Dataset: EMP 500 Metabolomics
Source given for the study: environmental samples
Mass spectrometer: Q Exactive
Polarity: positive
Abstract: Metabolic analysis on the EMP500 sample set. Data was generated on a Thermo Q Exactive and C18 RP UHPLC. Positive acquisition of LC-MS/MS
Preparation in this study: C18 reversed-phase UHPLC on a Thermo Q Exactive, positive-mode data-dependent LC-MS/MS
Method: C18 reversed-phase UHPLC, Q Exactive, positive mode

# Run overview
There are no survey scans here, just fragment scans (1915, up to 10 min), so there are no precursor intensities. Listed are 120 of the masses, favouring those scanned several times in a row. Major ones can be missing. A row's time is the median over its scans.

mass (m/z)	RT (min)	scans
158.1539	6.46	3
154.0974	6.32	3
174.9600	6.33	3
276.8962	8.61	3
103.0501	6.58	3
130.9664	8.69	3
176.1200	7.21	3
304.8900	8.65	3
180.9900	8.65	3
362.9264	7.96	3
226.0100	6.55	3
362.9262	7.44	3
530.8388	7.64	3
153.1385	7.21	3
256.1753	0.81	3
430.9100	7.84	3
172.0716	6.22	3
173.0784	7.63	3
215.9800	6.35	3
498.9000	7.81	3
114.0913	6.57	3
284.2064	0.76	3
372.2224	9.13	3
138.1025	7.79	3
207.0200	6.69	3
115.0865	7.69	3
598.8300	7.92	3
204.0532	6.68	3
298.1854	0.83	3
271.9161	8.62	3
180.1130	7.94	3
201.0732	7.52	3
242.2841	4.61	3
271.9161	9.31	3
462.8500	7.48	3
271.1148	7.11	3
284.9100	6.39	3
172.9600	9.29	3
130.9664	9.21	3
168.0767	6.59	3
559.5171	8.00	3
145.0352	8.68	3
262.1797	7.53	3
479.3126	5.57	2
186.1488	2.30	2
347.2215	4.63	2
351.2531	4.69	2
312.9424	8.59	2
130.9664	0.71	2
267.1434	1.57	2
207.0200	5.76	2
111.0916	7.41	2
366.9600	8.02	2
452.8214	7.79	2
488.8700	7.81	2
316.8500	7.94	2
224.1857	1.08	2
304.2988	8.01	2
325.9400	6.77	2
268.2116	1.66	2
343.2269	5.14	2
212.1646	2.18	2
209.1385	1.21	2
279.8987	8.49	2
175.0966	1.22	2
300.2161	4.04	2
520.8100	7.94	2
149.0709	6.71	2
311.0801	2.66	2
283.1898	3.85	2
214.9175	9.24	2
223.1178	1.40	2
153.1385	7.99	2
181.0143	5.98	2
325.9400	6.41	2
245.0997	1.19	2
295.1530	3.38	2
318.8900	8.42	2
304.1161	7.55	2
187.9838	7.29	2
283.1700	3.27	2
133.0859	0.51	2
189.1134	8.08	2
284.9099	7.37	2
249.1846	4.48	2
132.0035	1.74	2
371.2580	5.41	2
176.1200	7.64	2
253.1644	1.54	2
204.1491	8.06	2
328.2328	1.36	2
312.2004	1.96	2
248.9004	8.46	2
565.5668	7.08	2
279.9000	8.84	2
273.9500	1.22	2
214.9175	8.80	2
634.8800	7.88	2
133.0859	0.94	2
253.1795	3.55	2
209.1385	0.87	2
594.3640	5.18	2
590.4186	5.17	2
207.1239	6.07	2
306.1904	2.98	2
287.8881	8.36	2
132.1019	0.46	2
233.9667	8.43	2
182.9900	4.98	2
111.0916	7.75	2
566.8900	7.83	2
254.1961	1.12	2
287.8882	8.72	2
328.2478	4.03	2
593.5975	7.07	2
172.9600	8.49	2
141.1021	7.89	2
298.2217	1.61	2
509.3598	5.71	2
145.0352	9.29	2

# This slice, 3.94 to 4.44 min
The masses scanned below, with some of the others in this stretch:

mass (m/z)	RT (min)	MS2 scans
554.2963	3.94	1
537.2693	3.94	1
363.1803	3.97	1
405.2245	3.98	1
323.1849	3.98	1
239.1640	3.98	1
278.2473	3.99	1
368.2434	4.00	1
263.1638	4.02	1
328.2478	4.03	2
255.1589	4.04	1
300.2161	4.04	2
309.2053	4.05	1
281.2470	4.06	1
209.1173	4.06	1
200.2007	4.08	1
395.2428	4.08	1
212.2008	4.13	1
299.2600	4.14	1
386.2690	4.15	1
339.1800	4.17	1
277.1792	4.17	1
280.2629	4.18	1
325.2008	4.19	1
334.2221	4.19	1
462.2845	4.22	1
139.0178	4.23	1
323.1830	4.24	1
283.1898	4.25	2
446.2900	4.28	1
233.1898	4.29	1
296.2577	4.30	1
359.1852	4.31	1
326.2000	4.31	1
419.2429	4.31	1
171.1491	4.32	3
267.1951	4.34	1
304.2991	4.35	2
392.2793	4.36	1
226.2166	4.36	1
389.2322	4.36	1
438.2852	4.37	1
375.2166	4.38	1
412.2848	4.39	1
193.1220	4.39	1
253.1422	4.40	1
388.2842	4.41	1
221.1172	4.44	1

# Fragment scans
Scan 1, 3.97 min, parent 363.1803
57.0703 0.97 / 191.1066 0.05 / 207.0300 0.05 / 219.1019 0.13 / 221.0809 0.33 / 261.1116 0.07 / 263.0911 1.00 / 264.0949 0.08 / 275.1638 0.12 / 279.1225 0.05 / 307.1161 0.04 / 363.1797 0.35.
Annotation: Ion C20H27O6+, likely [M+H]+ of C20H26O6; structure open.
Peaks: m/z 57.0703 C4H9+; m/z 191.1066 C12H15O2+; m/z 219.1019 C13H15O3+; m/z 221.0809 C12H13O4+; m/z 261.1116 C15H17O4+; m/z 263.0911 C14H15O5+; m/z 275.1638 C17H23O3+ (loss of C3H4O3); m/z 279.1225 C15H19O5+ (loss of C5H8O); m/z 363.1797 precursor

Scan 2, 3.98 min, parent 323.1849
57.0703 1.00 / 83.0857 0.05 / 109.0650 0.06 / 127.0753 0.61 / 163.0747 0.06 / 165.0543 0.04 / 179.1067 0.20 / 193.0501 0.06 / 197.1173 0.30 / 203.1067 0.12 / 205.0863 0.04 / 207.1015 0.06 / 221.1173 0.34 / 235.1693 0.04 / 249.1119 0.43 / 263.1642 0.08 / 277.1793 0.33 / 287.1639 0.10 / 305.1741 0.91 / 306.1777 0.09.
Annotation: Ion C18H27O5+, likely [M+H]+ of C18H26O5; structure open.
Peaks: m/z 57.0703 C4H9+; m/z 83.0857 C6H11+; m/z 109.0650 C7H9O+; m/z 127.0753 C7H11O2+; m/z 163.0747 C10H11O2+; m/z 165.0543 C9H9O3+; m/z 179.1067 C11H15O2+; m/z 193.0501 C10H9O4+; m/z 197.1173 C11H17O3+; m/z 203.1067 C13H15O2+; m/z 205.0863 C12H13O3+; m/z 207.1015 C12H15O3+; m/z 221.1173 C13H17O3+; m/z 235.1693 C15H23O2+ (loss of C3H4O3); m/z 249.1119 C14H17O4+ (loss of C4H10O); m/z 263.1642 C16H23O3+ (loss of C2H4O2); m/z 277.1793 C17H25O3+ (loss of CH2O2); m/z 287.1639 C18H23O3+ (loss of 2 H2O); m/z 305.1741 C18H25O4+ (loss of H2O)

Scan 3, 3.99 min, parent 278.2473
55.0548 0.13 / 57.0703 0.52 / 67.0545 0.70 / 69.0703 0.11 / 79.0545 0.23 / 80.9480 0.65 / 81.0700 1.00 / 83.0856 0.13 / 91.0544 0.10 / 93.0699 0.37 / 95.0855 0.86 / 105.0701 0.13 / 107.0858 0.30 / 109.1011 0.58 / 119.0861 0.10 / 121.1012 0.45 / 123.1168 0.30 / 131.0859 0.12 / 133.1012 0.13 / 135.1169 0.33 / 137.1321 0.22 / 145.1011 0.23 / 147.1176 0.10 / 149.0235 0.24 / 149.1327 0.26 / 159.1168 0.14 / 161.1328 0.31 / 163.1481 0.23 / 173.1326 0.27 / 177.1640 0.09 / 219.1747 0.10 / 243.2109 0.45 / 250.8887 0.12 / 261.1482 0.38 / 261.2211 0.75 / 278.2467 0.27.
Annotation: The ion is C18H32NO+.
Peaks: m/z 55.0548 C4H7+; m/z 57.0703 C4H9+; m/z 67.0545 C5H7+; m/z 69.0703 C5H9+; m/z 79.0545 C6H7+; m/z 81.0700 C6H9+; m/z 83.0856 C6H11+; m/z 91.0544 C7H7+; m/z 93.0699 C7H9+; m/z 95.0855 C7H11+; m/z 105.0701 C8H9+; m/z 107.0858 C8H11+; m/z 109.1011 C8H13+; m/z 119.0861 C9H11+; m/z 121.1012 C9H13+; m/z 123.1168 C9H15+; m/z 131.0859 C10H11+; m/z 133.1012 C10H13+; m/z 135.1169 C10H15+; m/z 137.1321 C10H17+; m/z 145.1011 C11H13+; m/z 147.1176 C11H15+; m/z 149.1327 C11H17+; m/z 161.1328 C12H17+; m/z 163.1481 C12H19+; m/z 177.1640 C13H21+; m/z 219.1747 C15H23O+ (loss of C3H9N); m/z 243.2109 C18H27+ (loss of H2O + NH3); m/z 261.2211 C18H29O+ (loss of NH3); m/z 278.2467 precursor

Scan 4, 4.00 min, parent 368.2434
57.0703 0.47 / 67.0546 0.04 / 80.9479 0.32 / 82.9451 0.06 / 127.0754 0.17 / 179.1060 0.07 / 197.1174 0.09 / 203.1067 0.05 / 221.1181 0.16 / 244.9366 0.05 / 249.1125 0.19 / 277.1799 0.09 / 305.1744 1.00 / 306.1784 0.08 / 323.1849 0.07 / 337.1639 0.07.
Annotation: Ion C20H34NO5+, likely [M+NH4]+ of C20H30O5; structure open.
Peaks: m/z 57.0703 C4H9+; m/z 67.0546 C5H7+; m/z 127.0754 C7H11O2+; m/z 179.1060 C11H15O2+; m/z 197.1174 C11H17O3+; m/z 221.1181 C13H17O3+; m/z 277.1799 C17H25O3+ (loss of C3H9NO2); m/z 305.1744 C18H25O4+; m/z 323.1849 C18H27O5+ (loss of C2H7N)

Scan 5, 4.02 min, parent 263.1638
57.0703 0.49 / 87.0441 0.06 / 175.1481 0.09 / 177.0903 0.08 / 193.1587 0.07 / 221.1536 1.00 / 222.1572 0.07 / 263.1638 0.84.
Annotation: The ion is C16H23O3+.
Peaks: m/z 57.0703 C4H9+; m/z 87.0441 C4H7O2+; m/z 175.1481 C13H19+ (loss of C3H4O3); m/z 177.0903 C11H13O2+ (loss of C5H10O); m/z 193.1587 C13H21O+ (loss of C3H2O2); m/z 221.1536 C14H21O2+ (loss of C2H2O); m/z 263.1638 precursor

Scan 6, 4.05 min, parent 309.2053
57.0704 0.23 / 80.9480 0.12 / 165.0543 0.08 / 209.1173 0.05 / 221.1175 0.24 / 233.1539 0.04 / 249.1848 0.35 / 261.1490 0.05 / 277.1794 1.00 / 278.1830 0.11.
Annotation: Ion C18H29O4+, likely [M+H]+ of C18H28O4; structure open.
Peaks: m/z 57.0704 C4H9+; m/z 165.0543 C9H9O3+; m/z 209.1173 C12H17O3+; m/z 221.1175 C13H17O3+ (loss of C5H12O); m/z 233.1539 C15H21O2+ (loss of C3H8O2); m/z 249.1848 C16H25O2+ (loss of C2H4O2); m/z 261.1490 C16H21O3+; m/z 277.1794 C17H25O3+ (loss of CH4O)

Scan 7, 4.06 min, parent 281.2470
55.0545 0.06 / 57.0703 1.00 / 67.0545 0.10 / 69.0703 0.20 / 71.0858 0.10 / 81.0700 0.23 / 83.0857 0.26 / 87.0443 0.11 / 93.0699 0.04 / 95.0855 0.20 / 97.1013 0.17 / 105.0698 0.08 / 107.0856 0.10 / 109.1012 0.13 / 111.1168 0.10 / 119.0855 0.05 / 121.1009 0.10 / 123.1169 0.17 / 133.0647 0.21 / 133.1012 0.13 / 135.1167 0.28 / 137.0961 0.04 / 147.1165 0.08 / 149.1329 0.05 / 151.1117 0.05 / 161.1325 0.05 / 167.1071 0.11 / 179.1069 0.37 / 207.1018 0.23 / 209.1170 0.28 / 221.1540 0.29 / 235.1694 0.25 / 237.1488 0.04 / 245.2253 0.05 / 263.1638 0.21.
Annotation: The ion is C18H33O2+. Likely class: Fatty Acyls.
Peaks: m/z 55.0545 C4H7+; m/z 57.0703 C4H9+; m/z 67.0545 C5H7+; m/z 69.0703 C5H9+; m/z 71.0858 C5H11+; m/z 81.0700 C6H9+; m/z 83.0857 C6H11+; m/z 87.0443 C4H7O2+; m/z 93.0699 C7H9+; m/z 95.0855 C7H11+; m/z 97.1013 C7H13+; m/z 105.0698 C8H9+; m/z 107.0856 C8H11+; m/z 109.1012 C8H13+; m/z 111.1168 C8H15+; m/z 119.0855 C9H11+; m/z 121.1009 C9H13+; m/z 123.1169 C9H15+; m/z 133.1012 C10H13+; m/z 135.1167 C10H15+; m/z 137.0961 C9H13O+; m/z 147.1165 C11H15+; m/z 149.1329 C11H17+; m/z 151.1117 C10H15O+; m/z 167.1071 C10H15O2+; m/z 245.2253 C18H29+ (loss of 2 H2O)

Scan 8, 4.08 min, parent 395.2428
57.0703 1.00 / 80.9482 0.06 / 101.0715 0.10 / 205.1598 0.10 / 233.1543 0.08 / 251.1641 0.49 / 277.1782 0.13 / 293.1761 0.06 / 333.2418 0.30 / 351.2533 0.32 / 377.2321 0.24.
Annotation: Ion formula probably C22H35O6+.
Peaks: m/z 57.0703 C4H9+; m/z 205.1598 C14H21O+; m/z 233.1543 C15H21O2+; m/z 251.1641 C15H23O3+; m/z 293.1761 C17H25O4+; m/z 333.2418 C21H33O3+ (loss of CH2O3); m/z 351.2533 C21H35O4+ (loss of CO2); m/z 377.2321 C22H33O5+ (loss of H2O)

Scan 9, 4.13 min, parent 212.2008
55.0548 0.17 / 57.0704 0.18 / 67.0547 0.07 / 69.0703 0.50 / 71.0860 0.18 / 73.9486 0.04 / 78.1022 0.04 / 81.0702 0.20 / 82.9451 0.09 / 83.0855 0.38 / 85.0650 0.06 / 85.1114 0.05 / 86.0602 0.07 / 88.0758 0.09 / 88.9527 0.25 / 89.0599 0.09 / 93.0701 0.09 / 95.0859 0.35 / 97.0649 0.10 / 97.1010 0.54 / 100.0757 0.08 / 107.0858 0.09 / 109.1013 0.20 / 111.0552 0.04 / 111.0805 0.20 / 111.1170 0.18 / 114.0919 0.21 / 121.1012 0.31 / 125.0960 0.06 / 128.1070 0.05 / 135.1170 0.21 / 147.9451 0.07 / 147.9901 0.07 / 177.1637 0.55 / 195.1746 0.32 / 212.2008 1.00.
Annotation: Tentatively the lipid FA 13:1 amide (C13H25NO, [M+H]+).
Peaks: m/z 55.0548 C4H7+; m/z 57.0704 C4H9+; m/z 67.0547 C5H7+; m/z 69.0703 C5H9+; m/z 71.0860 C5H11+; m/z 81.0702 C6H9+; m/z 83.0855 C6H11+; m/z 85.0650 C5H9O+; m/z 86.0602 C4H8NO+; m/z 88.0758 C4H10NO+; m/z 93.0701 C7H9+; m/z 95.0859 C7H11+; m/z 97.0649 C6H9O+; m/z 97.1010 C7H13+; m/z 100.0757 C5H10NO+; m/z 107.0858 C8H11+; m/z 109.1013 C8H13+; m/z 111.0805 C7H11O+; m/z 111.1170 C8H15+; m/z 114.0919 C6H12NO+ (loss of C7H14); m/z 125.0960 C8H13O+ (loss of C5H13N); m/z 128.1070 C7H14NO+ (loss of C6H12); m/z 135.1170 C10H15+; m/z 177.1637 C13H21+ (loss of H2O + NH3); m/z 195.1746 C13H23O+ (loss of NH3); m/z 212.2008 precursor

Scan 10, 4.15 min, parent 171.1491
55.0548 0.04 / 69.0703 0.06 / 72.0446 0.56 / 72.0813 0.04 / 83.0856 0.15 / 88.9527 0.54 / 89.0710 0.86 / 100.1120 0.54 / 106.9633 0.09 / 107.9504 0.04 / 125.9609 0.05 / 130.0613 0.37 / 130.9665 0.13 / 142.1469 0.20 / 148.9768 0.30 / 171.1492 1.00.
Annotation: Ion C9H19N2O+, likely [M+H]+ of C9H18N2O; structure open.
Peaks: m/z 55.0548 C4H7+; m/z 69.0703 C5H9+; m/z 72.0446 C3H6NO+ (loss of C6H13N); m/z 72.0813 C4H10N+ (loss of C5H9NO); m/z 83.0856 C6H11+ (loss of C3H8N2O); m/z 89.0710 C3H9N2O+ (loss of C6H10); m/z 100.1120 C6H14N+ (loss of C3H5NO); m/z 171.1492 precursor
Chance of each structure for C9H18N2O [M+H]+: 3-Cyclohexyl-1,1-dimethylurea, CN(C)C(=O)NC1CCCCC1 (0.33); 1-Cyclohexyl-3-ethylurea, CCNC(=O)NC1CCCCC1 (0.04); not listed (0.63)

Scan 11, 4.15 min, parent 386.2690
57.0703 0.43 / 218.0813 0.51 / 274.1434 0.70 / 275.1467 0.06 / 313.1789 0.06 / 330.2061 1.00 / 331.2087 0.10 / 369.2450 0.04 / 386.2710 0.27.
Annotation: Ion C24H36NO3+, likely [M+H]+ of C24H35NO3; structure open.
Peaks: m/z 57.0703 C4H9+; m/z 218.0813 C12H12NO3+; m/z 274.1434 C16H20NO3+; m/z 313.1789 C20H25O3+ (loss of C4H11N); m/z 330.2061 C20H28NO3+ (loss of C4H8); m/z 386.2710 precursor

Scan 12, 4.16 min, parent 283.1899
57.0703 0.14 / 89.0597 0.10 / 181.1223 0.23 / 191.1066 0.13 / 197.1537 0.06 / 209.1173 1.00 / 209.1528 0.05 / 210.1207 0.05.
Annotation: Ion C16H27O4+, likely [M+H]+ of C16H26O4; structure open.
Peaks: m/z 57.0703 C4H9+; m/z 181.1223 C11H17O2+; m/z 197.1537 C12H21O2+ (loss of C4H6O2); m/z 209.1173 C12H17O3+ (loss of C4H10O); m/z 209.1528 C13H21O2+ (loss of C3H6O2)

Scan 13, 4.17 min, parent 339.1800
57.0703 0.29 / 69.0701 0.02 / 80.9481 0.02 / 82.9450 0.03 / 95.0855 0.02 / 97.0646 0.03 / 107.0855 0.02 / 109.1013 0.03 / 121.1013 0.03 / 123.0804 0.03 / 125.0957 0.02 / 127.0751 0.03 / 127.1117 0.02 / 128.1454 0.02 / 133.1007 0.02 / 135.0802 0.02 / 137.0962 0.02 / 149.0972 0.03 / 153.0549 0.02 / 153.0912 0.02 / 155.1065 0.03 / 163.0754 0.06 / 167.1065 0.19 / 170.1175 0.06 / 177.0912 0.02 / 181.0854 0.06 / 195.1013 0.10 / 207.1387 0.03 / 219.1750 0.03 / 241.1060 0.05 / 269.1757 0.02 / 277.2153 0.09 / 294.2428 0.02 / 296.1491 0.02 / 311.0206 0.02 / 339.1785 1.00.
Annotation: The ion is C18H27O6+.
Peaks: m/z 57.0703 C4H9+; m/z 69.0701 C5H9+; m/z 95.0855 C7H11+; m/z 97.0646 C6H9O+; m/z 107.0855 C8H11+; m/z 109.1013 C8H13+; m/z 121.1013 C9H13+; m/z 123.0804 C8H11O+; m/z 125.0957 C8H13O+; m/z 127.0751 C7H11O2+; m/z 127.1117 C8H15O+; m/z 133.1007 C10H13+; m/z 135.0802 C9H11O+; m/z 137.0962 C9H13O+; m/z 153.0549 C8H9O3+; m/z 153.0912 C9H13O2+; m/z 155.1065 C9H15O2+; m/z 163.0754 C10H11O2+; m/z 167.1065 C10H15O2+; m/z 177.0912 C11H13O2+; m/z 181.0854 C10H13O3+; m/z 195.1013 C11H15O3+; m/z 207.1387 C13H19O2+; m/z 219.1750 C15H23O+; m/z 241.1060 C12H17O5+ (loss of C6H10O); m/z 269.1757 C15H25O4+ (loss of C3H2O2); m/z 339.1785 precursor

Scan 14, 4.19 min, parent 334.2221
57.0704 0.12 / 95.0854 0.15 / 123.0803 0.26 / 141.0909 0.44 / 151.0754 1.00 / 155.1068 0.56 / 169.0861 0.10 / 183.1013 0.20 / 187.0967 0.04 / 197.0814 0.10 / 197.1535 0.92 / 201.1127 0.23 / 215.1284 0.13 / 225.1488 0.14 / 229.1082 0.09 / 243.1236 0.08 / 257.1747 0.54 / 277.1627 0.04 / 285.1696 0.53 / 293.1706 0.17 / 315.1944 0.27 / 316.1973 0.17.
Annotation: Ion C16H32NO6+, likely [M+NH4]+ of C16H28O6; structure open.
Peaks: m/z 57.0704 C4H9+; m/z 95.0854 C7H11+; m/z 123.0803 C8H11O+; m/z 141.0909 C8H13O2+; m/z 151.0754 C9H11O2+; m/z 155.1068 C9H15O2+; m/z 169.0861 C9H13O3+; m/z 183.1013 C10H15O3+; m/z 187.0967 C9H15O4+; m/z 197.1535 C12H21O2+; m/z 201.1127 C10H17O4+; m/z 215.1284 C11H19O4+; m/z 225.1488 C13H21O3+; m/z 257.1747 C14H25O4+ (loss of C2H7NO2); m/z 285.1696 C15H25O5+

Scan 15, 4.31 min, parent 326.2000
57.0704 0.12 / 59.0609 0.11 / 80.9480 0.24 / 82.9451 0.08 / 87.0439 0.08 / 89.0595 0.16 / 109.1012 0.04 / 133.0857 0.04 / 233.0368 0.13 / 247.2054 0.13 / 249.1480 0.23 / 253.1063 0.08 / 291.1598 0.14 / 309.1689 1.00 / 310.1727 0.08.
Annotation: By mass alone: 89.0595 C4H9O2+, 87.0439 C4H7O2+, 59.0609 C2H7N2+, 57.0704 C4H9+. Formula: undetermined. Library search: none.

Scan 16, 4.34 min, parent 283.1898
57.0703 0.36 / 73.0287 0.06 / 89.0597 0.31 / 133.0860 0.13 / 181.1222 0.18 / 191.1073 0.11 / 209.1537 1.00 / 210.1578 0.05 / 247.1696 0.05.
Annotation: Ion C16H27O4+, likely [M+H]+ of C16H26O4; structure open.
Peaks: m/z 57.0703 C4H9+; m/z 73.0287 C3H5O2+; m/z 181.1222 C11H17O2+; m/z 209.1537 C13H21O2+ (loss of C3H6O2); m/z 247.1696 C16H23O2+ (loss of 2 H2O)

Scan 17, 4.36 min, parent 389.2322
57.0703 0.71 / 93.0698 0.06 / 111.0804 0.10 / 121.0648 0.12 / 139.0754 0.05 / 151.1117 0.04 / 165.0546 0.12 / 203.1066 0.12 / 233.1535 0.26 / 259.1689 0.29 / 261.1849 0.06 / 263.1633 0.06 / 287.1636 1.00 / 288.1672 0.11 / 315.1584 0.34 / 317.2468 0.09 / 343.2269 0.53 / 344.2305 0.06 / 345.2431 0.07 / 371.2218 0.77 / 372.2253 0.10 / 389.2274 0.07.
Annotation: The ion is C23H33O5+.
Peaks: m/z 57.0703 C4H9+; m/z 93.0698 C7H9+; m/z 111.0804 C7H11O+; m/z 121.0648 C8H9O+; m/z 139.0754 C8H11O2+; m/z 151.1117 C10H15O+; m/z 165.0546 C9H9O3+; m/z 203.1066 C13H15O2+; m/z 233.1535 C15H21O2+; m/z 259.1689 C17H23O2+; m/z 261.1849 C17H25O2+; m/z 263.1633 C16H23O3+; m/z 287.1636 C18H23O3+; m/z 315.1584 C19H23O4+ (loss of C4H10O); m/z 317.2468 C21H33O2+ (loss of C2O3); m/z 343.2269 C22H31O3+ (loss of CH2O2); m/z 345.2431 C22H33O3+ (loss of CO2); m/z 371.2218 C23H31O4+ (loss of H2O)

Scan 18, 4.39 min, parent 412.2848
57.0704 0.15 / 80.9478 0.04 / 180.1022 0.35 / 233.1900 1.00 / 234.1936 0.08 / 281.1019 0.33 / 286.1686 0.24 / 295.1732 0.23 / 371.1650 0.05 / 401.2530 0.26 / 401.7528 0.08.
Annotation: Ion formula probably C26H38NO3+.
Peaks: m/z 57.0704 C4H9+; m/z 180.1022 C10H14NO2+; m/z 233.1900 C16H25O+

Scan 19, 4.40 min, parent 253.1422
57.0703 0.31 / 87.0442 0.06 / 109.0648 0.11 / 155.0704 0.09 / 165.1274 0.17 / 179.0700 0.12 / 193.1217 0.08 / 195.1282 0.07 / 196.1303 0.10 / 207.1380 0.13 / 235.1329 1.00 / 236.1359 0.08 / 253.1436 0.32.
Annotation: Ion C14H21O4+, likely [M+H]+ of C14H20O4; structure open.
Peaks: m/z 57.0703 C4H9+; m/z 87.0442 C4H7O2+; m/z 109.0648 C7H9O+; m/z 155.0704 C8H11O3+ (loss of C6H10O); m/z 165.1274 C11H17O+ (loss of C3H4O3); m/z 179.0700 C10H11O3+ (loss of C4H10O); m/z 193.1217 C12H17O2+ (loss of C2H4O2); m/z 207.1380 C13H19O2+ (loss of CH2O2); m/z 235.1329 C14H19O3+ (loss of H2O); m/z 253.1436 precursor

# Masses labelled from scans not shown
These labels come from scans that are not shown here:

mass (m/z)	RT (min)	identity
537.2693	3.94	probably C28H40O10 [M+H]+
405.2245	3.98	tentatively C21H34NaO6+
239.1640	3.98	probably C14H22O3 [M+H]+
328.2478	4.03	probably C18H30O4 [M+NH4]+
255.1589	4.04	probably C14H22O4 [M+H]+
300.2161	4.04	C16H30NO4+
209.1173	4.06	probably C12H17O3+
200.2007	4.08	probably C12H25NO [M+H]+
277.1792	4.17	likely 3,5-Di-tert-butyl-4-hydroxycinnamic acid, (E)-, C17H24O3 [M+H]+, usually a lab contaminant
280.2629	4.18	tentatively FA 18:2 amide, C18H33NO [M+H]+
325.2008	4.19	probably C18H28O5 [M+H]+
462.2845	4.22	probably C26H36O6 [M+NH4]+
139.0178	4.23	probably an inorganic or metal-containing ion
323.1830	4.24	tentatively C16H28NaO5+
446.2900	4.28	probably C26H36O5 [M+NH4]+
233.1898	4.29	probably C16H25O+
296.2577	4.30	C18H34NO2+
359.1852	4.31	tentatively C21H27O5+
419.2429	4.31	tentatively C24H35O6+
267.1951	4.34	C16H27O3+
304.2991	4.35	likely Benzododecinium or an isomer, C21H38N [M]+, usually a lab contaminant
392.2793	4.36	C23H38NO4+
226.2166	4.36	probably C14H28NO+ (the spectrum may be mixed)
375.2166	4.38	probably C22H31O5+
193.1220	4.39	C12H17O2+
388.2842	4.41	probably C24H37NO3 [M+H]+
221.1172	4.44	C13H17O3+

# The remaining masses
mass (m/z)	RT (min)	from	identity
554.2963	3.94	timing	probably [M+NH4]+ of the molecule that gives 537.2693 (C28H40O10)
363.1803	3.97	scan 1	probably C20H26O6 [M+H]+
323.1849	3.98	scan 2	probably C18H26O5 [M+H]+
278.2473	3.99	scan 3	C18H32NO+
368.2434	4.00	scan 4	probably C20H30O5 [M+NH4]+
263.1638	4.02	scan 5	C16H23O3+
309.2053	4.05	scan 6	probably C18H28O4 [M+H]+
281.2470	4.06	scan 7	C18H33O2+
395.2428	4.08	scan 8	tentatively C22H35O6+
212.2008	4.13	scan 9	tentatively FA 13:1 amide, C13H25NO [M+H]+, usually a lab contaminant
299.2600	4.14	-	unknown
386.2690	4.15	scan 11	probably C24H35NO3 [M+H]+
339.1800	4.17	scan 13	C18H27O6+
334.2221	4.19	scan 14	probably C16H28O6 [M+NH4]+
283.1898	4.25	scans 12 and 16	probably C16H26O4 [M+H]+
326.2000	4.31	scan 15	unknown
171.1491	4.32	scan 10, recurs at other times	probably C9H18N2O [M+H]+ (perhaps background, or a peak's tail)
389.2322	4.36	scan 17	C23H33O5+
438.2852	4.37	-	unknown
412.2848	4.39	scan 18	tentatively C26H38NO3+
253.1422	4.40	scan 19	probably C14H20O4 [M+H]+

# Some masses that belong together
- At 3.94 min, 2 masses probably come from one molecule, C28H40O10: 537.2693 [M+H]+ and 554.2963 [M+NH4]+.